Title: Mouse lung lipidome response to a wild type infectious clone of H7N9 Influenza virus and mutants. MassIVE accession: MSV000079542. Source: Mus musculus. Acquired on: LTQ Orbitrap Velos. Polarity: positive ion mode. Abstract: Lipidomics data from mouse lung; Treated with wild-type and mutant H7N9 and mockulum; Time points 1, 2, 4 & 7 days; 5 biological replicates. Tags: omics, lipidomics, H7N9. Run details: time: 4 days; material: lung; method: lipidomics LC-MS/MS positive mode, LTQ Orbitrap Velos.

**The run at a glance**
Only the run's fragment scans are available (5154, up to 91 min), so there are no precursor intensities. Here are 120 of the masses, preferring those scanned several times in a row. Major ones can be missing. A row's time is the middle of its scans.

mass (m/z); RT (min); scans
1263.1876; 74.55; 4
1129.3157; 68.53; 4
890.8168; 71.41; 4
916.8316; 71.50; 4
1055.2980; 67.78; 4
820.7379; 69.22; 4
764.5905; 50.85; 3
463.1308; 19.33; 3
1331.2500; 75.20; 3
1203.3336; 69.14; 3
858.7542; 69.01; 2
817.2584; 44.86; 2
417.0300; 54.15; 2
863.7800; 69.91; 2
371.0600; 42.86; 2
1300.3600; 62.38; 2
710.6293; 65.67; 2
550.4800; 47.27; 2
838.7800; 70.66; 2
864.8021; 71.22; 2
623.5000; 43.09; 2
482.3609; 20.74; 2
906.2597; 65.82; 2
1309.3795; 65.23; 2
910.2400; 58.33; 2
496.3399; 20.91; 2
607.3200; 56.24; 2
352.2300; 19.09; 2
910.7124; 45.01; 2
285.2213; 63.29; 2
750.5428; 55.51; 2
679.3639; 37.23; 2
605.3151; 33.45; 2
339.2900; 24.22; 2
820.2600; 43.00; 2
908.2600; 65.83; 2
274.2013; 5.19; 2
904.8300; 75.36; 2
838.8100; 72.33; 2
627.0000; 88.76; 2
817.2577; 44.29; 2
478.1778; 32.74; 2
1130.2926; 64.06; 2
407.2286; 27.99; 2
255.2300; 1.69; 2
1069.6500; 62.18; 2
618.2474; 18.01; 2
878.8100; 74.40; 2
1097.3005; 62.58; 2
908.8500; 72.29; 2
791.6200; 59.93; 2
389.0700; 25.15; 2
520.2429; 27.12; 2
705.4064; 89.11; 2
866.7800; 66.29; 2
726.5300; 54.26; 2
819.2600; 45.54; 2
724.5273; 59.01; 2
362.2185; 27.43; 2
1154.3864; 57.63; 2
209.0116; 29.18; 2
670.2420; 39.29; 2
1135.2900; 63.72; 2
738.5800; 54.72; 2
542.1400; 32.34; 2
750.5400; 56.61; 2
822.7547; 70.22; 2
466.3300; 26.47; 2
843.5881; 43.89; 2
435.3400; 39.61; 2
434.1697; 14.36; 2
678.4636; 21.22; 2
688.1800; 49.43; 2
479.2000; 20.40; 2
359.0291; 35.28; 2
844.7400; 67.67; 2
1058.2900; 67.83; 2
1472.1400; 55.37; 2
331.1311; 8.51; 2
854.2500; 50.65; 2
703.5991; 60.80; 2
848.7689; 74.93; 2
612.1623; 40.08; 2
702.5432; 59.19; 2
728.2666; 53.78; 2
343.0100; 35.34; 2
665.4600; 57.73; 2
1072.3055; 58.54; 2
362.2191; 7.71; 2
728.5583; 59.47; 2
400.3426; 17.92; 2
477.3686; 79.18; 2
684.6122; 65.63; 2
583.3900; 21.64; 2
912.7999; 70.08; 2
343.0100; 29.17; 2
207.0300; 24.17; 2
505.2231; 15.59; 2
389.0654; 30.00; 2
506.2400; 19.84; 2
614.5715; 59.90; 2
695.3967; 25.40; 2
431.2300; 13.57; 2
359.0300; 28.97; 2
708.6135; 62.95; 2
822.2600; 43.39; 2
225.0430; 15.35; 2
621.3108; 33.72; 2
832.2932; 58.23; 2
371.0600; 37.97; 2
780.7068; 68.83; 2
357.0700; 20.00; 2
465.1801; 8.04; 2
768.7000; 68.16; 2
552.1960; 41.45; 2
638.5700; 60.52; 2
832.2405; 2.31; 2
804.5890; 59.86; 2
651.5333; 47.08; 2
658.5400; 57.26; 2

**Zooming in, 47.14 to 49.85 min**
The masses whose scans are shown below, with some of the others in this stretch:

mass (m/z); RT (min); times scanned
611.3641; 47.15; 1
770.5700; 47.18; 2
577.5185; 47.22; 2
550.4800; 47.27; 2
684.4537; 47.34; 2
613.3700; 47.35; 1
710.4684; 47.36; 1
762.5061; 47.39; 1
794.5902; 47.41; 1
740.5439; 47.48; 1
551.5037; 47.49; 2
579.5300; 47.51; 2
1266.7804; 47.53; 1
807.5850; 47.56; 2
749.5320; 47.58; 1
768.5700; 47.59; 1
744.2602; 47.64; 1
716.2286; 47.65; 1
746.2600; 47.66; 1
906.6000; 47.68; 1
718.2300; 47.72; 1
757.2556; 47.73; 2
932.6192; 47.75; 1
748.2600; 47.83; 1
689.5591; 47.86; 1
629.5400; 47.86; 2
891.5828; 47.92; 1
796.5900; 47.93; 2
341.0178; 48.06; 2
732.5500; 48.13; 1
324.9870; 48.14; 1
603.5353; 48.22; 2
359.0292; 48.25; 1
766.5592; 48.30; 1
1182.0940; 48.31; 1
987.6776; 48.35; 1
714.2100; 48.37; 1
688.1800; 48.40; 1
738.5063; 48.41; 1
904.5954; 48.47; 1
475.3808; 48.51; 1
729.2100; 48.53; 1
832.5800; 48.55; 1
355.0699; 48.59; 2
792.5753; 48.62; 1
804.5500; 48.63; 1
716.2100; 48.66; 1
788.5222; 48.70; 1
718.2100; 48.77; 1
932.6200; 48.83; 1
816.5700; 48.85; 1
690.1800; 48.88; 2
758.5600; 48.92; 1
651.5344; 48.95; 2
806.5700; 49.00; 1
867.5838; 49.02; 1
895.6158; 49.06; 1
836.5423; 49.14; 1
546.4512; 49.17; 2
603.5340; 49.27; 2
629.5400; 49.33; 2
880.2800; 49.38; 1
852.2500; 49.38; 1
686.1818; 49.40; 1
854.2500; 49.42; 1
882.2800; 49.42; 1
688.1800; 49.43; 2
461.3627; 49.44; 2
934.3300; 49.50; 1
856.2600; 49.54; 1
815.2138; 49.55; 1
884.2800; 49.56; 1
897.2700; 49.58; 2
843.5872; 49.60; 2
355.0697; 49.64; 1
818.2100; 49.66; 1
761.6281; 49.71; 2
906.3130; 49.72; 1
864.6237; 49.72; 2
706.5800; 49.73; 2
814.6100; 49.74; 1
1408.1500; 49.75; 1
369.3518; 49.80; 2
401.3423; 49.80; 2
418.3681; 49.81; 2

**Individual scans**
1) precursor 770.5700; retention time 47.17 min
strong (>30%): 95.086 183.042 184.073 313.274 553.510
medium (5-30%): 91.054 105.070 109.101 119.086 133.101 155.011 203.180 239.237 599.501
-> Tentative composition C43H81NO8P+.
Peak formulas, by exact mass:
  313.274 C19H37O3+
  239.237 C16H31O+
  203.180 C15H23+
  184.073 C5H15NO4P+
  183.042 C5H12O5P+
  155.011 C3H8O5P+
  133.101 C10H13+
  119.086 C9H11+
  109.101 C8H13+
  105.070 C8H9+
  95.086 C7H11+
  91.054 C7H7+

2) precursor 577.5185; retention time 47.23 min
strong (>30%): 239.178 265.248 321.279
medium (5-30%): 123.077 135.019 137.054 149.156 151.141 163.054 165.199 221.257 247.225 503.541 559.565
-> Tentative composition C37H69O4+.

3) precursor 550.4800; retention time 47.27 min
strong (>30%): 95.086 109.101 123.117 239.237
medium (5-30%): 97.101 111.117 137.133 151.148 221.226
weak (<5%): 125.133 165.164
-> Small ions: 151.148 C11H19+, 137.133 C10H17+, 123.117 C9H15+, 111.117 C8H15+, 109.101 C8H13+, 97.101 C7H13+, 95.086 C7H11+. Tentative formulas, best first: C34H64NO4+, score 0.36.

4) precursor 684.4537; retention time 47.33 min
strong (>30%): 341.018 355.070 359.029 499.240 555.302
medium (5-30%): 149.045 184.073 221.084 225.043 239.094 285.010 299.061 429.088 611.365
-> Reads as siloxane background ion.

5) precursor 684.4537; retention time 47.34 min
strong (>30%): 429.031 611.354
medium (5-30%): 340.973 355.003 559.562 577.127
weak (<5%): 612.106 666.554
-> Reads as siloxane background ion. This scan alone may not settle the call.

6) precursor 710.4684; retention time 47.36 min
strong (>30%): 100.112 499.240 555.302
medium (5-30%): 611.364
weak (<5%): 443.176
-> Tentative formulas, best first: C35H68NO13+, score 0.51. Under C35H68NO13+: fragments: 611.364 C29H55O13+, 555.302 C25H47O13+, 499.240 C21H39O13+, 443.176 C17H31O13+.

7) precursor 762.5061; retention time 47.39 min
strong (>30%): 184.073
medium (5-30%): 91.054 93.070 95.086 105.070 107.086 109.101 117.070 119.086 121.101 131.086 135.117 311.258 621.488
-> The ion is C43H73NO8P+. Likely class: Glycerophospholipids.
Peak formulas, by exact mass:
  621.488 C41H65O4+
  311.258 C19H35O3+
  184.073 C5H15NO4P+
  135.117 C10H15+
  131.086 C10H11+
  121.101 C9H13+
  119.086 C9H11+
  117.070 C9H9+
  109.101 C8H13+
  107.086 C8H11+
  105.070 C8H9+
  95.086 C7H11+
  93.070 C7H9+
  91.054 C7H7+

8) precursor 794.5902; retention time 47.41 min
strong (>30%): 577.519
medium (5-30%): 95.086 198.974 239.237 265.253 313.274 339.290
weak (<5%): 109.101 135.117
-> Tentative composition C42H85NO10P+.
Peak formulas, by exact mass:
  577.519 C37H69O4+
  339.290 C21H39O3+
  313.274 C19H37O3+
  265.253 C18H33O+
  239.237 C16H31O+
  109.101 C8H13+
  95.086 C7H11+

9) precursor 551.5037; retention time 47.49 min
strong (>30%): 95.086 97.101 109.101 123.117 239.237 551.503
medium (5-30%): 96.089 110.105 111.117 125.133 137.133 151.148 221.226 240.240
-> The ion is C35H67O4+. Likely class: Glycerolipids.
Peak formulas, by exact mass:
  551.503 precursor
  239.237 C16H31O+
  221.226 C16H29+
  151.148 C11H19+
  137.133 C10H17+
  125.133 C9H17+
  123.117 C9H15+
  111.117 C8H15+
  109.101 C8H13+
  97.101 C7H13+
  95.086 C7H11+

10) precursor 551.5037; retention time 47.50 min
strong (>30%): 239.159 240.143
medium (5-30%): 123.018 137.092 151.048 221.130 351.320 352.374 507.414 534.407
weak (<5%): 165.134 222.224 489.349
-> The ion is C35H67O4+. This scan alone may not settle the call.

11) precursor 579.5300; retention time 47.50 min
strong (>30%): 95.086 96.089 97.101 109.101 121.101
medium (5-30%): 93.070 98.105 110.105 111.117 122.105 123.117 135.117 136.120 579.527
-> Small ions: 135.117 C10H15+, 123.117 C9H15+, 121.101 C9H13+, 111.117 C8H15+, 109.101 C8H13+, 97.101 C7H13+, 95.086 C7H11+, 93.070 C7H9+.

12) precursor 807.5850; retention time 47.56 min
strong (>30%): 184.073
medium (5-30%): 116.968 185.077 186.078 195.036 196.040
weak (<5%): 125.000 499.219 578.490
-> Likely the lipid PC 34:2;O2 (C42H80NO10P, [M+NH4]+).
Peak formulas, by exact mass:
  184.073 C5H15NO4P+

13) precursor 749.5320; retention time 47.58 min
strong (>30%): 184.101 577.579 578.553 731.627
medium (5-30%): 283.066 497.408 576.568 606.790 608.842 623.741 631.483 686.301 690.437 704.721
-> Tentative composition C40H78O10P+. Another ion of the same compound would help confirm this.

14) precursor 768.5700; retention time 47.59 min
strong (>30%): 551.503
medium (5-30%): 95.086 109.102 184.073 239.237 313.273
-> Small ions: 109.102 C8H13+, 95.086 C7H11+.

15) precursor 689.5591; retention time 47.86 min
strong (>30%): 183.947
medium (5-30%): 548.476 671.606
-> Tentative composition C38H78N2O6P+. Some main peaks are unassigned, so the spectrum may be mixed.

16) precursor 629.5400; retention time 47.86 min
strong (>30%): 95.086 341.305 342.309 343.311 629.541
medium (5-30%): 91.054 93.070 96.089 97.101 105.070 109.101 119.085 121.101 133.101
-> Small ions: 133.101 C10H13+, 121.101 C9H13+, 119.085 C9H11+, 109.101 C8H13+, 105.070 C8H9+, 97.101 C7H13+, 95.086 C7H11+, 93.070 C7H9+, 91.054 C7H7+. Possible markers: 91.054 (benzyl or tropylium).

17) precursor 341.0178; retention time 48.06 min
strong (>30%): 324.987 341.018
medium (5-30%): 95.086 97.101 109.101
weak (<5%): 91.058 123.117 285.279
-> Small ions: 109.101 C8H13+, 97.101 C7H13+, 95.086 C7H11+. Tentative formulas, best first: C10H15O9P2+, score 0.42.

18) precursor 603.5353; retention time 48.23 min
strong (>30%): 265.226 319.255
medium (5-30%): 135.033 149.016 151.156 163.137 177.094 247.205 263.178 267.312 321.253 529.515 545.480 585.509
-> Tentative composition C39H71O4+.

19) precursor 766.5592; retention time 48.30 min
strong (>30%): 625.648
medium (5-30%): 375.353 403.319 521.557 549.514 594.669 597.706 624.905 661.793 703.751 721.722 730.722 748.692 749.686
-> Tentative composition C40H81NO10P+. Some main peaks are unassigned, so the spectrum may be mixed.

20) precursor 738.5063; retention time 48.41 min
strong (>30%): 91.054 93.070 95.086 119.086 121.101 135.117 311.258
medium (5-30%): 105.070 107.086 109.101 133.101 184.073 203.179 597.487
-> The ion is C41H73NO8P+. Likely class: Glycerophospholipids.
Peak formulas, by exact mass:
  311.258 C19H35O3+
  203.179 C15H23+
  184.073 C5H15NO4P+
  135.117 C10H15+
  133.101 C10H13+
  121.101 C9H13+
  119.086 C9H11+
  109.101 C8H13+
  107.086 C8H11+
  105.070 C8H9+
  95.086 C7H11+
  93.070 C7H9+
  91.054 C7H7+

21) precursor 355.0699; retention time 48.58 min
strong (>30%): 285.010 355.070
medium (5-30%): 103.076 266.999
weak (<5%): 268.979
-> Reads as siloxane background ion.

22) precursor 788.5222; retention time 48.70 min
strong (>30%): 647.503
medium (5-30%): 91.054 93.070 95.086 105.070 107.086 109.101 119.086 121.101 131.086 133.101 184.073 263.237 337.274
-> The ion is C45H75NO8P+.

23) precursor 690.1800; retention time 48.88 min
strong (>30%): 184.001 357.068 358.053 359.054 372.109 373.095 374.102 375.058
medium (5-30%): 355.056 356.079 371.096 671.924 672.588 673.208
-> Tentative formulas, best first: C35H32NO14+, score 0.29.

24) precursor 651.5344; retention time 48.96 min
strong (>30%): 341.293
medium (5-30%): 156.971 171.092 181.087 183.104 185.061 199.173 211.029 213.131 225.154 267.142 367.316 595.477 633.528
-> The ion is C43H71O4+. This scan alone may not settle the call. Some main peaks are unassigned, so the spectrum may be mixed.

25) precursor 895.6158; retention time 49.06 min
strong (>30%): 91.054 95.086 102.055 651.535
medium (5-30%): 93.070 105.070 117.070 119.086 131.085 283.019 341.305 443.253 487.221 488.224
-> Tentatively the lipid PS 43:6 (C49H84NO10P, [M+NH4]+).
Peak formulas, by exact mass:
  341.305 C21H41O3+
  131.085 C10H11+
  119.086 C9H11+
  117.070 C9H9+
  105.070 C8H9+
  102.055 C4H8NO2+
  95.086 C7H11+
  93.070 C7H9+
  91.054 C7H7+

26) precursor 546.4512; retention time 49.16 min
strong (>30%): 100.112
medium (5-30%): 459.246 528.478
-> Small ions: 100.112 C6H14N+. Tentative formulas, best first: C34H60NO4+, score 0.23.

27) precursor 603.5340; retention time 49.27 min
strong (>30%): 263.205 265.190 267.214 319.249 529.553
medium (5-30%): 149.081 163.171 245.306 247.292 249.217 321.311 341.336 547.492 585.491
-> The ion is C39H71O4+. This scan alone may not settle the call.

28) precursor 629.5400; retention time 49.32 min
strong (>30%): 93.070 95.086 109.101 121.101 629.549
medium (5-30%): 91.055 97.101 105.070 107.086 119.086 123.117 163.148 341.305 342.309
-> Small ions: 163.148 C12H19+, 123.117 C9H15+, 121.101 C9H13+, 119.086 C9H11+, 109.101 C8H13+, 107.086 C8H11+, 105.070 C8H9+, 97.101 C7H13+, 95.086 C7H11+, 93.070 C7H9+, 91.055 C7H7+. Possible markers: 91.055 (benzyl or tropylium).

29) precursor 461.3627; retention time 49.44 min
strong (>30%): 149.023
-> Tentative composition C29H49O4+.
Chance of each structure for C29H48O4 [M+H]+:
  1-O-decyl 2-O-undecyl benzene-1,2-dicarboxylate, CCCCCCCCCCCOC(=O)c1ccccc1C(=O)OCCCCCCCCCC, p=0.16
  1-O-decyl 2-O-(9-methyldecyl) benzene-1,2-dicarboxylate, CCCCCCCCCCOC(=O)c1ccccc1C(=O)OCCCCCCCCC(C)C, p=0.05
  CCCCCCCCCCCCCCOC(=O)c1ccccc1C(=O)OC(C)CCC(C)C, p=0.04
  2-O-(8-methylnonyl) 1-O-undecyl benzene-1,2-dicarboxylate, CCCCCCCCCCCOC(=O)c1ccccc1C(=O)OCCCCCCCC(C)C, p=0.03
  something else, p=0.72
Peak formulas, by exact mass:
  149.023 C8H5O3+

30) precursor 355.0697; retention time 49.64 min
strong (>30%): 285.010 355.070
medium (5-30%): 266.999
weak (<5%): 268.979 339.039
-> Reads as siloxane background ion.

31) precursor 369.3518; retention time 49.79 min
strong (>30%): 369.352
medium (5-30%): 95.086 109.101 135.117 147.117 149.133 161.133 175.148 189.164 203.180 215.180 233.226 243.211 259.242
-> The ion is C27H45+. Likely class: Steroids and steroid derivatives.
Peak formulas, by exact mass:
  369.352 precursor
  259.242 C19H31+
  243.211 C18H27+
  233.226 C17H29+
  215.180 C16H23+
  203.180 C15H23+
  189.164 C14H21+
  175.148 C13H19+
  161.133 C12H17+
  149.133 C11H17+
  147.117 C11H15+
  135.117 C10H15+
  109.101 C8H13+
  95.086 C7H11+

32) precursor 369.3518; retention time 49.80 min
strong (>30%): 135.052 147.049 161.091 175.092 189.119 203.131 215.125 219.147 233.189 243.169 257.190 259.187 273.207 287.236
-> The ion is C27H45+. This scan alone may not settle the call. Some main peaks are unassigned, so the spectrum may be mixed.

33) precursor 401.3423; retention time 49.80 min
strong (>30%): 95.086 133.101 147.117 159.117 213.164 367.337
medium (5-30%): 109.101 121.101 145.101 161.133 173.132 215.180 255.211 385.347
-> The ion is C27H45O2+. Likely class: Steroids and steroid derivatives.
Peak formulas, by exact mass:
  255.211 C19H27+
  215.180 C16H23+
  213.164 C16H21+
  173.132 C13H17+
  161.133 C12H17+
  159.117 C12H15+
  147.117 C11H15+
  145.101 C11H13+
  133.101 C10H13+
  121.101 C9H13+
  109.101 C8H13+
  95.086 C7H11+

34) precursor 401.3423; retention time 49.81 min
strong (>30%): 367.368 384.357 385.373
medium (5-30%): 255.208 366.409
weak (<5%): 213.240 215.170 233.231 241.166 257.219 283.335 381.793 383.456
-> The ion is C27H45O2+. This scan alone may not settle the call. Some main peaks are unassigned, so the spectrum may be mixed.

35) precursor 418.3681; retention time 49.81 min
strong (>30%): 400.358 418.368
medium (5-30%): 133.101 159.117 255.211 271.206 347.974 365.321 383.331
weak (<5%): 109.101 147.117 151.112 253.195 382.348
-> The ion is C27H48NO2+. Likely class: Steroids and steroid derivatives.
Peak formulas, by exact mass:
  418.368 precursor
  400.358 C27H46NO+ (loss of H2O)
  383.331 C27H43O+ (loss of H2O + NH3)
  382.348 C27H44N+ (loss of 2 H2O)
  365.321 C27H41+ (loss of 2 H2O + NH3)
  159.117 C12H15+
  151.112 C10H15O+
  147.117 C11H15+
  133.101 C10H13+
  109.101 C8H13+

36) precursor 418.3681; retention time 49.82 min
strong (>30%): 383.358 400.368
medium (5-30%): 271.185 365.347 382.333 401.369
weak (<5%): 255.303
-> The ion is C27H48NO2+. This scan alone may not settle the call. Some main peaks are unassigned, so the spectrum may be mixed.

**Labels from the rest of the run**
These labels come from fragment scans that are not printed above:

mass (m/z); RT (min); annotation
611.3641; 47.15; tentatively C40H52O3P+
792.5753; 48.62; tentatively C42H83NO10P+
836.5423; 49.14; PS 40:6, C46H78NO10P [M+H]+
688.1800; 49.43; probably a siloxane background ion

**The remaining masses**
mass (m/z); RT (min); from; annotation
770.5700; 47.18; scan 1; tentatively C43H81NO8P+
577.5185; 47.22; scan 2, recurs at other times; tentatively C37H69O4+ (perhaps background, or a peak's tail)
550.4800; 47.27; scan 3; unlabelled
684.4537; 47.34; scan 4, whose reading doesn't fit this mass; unlabelled
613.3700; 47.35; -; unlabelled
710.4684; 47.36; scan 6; unlabelled
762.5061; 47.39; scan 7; C43H73NO8P+
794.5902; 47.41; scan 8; tentatively C42H85NO10P+
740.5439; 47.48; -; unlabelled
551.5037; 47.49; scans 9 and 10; C35H67O4+
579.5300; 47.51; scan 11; unlabelled
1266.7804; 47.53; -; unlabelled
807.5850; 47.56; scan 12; likely PC 34:2;O2, C42H80NO10P [M+NH4]+
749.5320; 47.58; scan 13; tentatively C40H78O10P+
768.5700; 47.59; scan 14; unlabelled
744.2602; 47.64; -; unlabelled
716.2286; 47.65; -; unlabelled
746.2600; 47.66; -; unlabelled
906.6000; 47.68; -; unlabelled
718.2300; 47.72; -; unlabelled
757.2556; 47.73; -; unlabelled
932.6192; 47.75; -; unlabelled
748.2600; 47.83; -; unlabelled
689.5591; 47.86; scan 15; tentatively C38H78N2O6P+ (the spectrum may be mixed)
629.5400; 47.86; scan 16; unlabelled
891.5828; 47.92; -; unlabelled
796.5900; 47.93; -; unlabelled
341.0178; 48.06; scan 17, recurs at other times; unlabelled (perhaps background, or a peak's tail)
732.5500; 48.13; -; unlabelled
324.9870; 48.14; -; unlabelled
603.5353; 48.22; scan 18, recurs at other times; tentatively C39H71O4+ (perhaps background, or a peak's tail)
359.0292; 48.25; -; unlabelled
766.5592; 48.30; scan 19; tentatively C40H81NO10P+ (the spectrum may be mixed)
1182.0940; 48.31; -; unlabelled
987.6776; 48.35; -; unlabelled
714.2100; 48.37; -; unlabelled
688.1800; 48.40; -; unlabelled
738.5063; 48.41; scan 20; C41H73NO8P+
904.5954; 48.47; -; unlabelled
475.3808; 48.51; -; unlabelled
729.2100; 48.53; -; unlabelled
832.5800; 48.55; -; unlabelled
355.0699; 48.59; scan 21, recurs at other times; probably a siloxane background ion (perhaps background, or a peak's tail)
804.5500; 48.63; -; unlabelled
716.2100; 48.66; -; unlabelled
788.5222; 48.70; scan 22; probably C45H75NO8P+
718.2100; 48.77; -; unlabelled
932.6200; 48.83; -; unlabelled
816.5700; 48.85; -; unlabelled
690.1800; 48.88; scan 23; unlabelled
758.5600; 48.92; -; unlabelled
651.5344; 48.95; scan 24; probably C43H71O4+ (the spectrum may be mixed)
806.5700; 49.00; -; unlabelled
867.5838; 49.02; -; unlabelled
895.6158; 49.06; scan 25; tentatively PS 43:6, C49H84NO10P [M+NH4]+
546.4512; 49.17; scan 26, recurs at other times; unlabelled (perhaps background, or a peak's tail)
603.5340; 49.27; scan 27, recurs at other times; probably C39H71O4+ (perhaps background, or a peak's tail)
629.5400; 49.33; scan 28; unlabelled
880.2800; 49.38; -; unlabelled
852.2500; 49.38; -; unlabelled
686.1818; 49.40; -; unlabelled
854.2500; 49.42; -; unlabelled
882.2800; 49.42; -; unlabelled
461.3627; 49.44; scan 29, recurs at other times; tentatively C29H49O4+ (perhaps background, or a peak's tail)
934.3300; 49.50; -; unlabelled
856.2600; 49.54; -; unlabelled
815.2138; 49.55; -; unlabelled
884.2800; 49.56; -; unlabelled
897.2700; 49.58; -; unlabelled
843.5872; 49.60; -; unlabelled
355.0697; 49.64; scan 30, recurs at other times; probably a siloxane background ion (perhaps background, or a peak's tail)
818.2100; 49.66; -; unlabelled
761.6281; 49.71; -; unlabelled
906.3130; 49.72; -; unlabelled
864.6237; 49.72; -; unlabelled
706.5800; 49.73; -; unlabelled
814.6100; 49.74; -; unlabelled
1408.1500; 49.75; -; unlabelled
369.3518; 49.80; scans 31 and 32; C27H45+
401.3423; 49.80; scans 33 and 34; C27H45O2+
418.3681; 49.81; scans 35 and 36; C27H48NO2+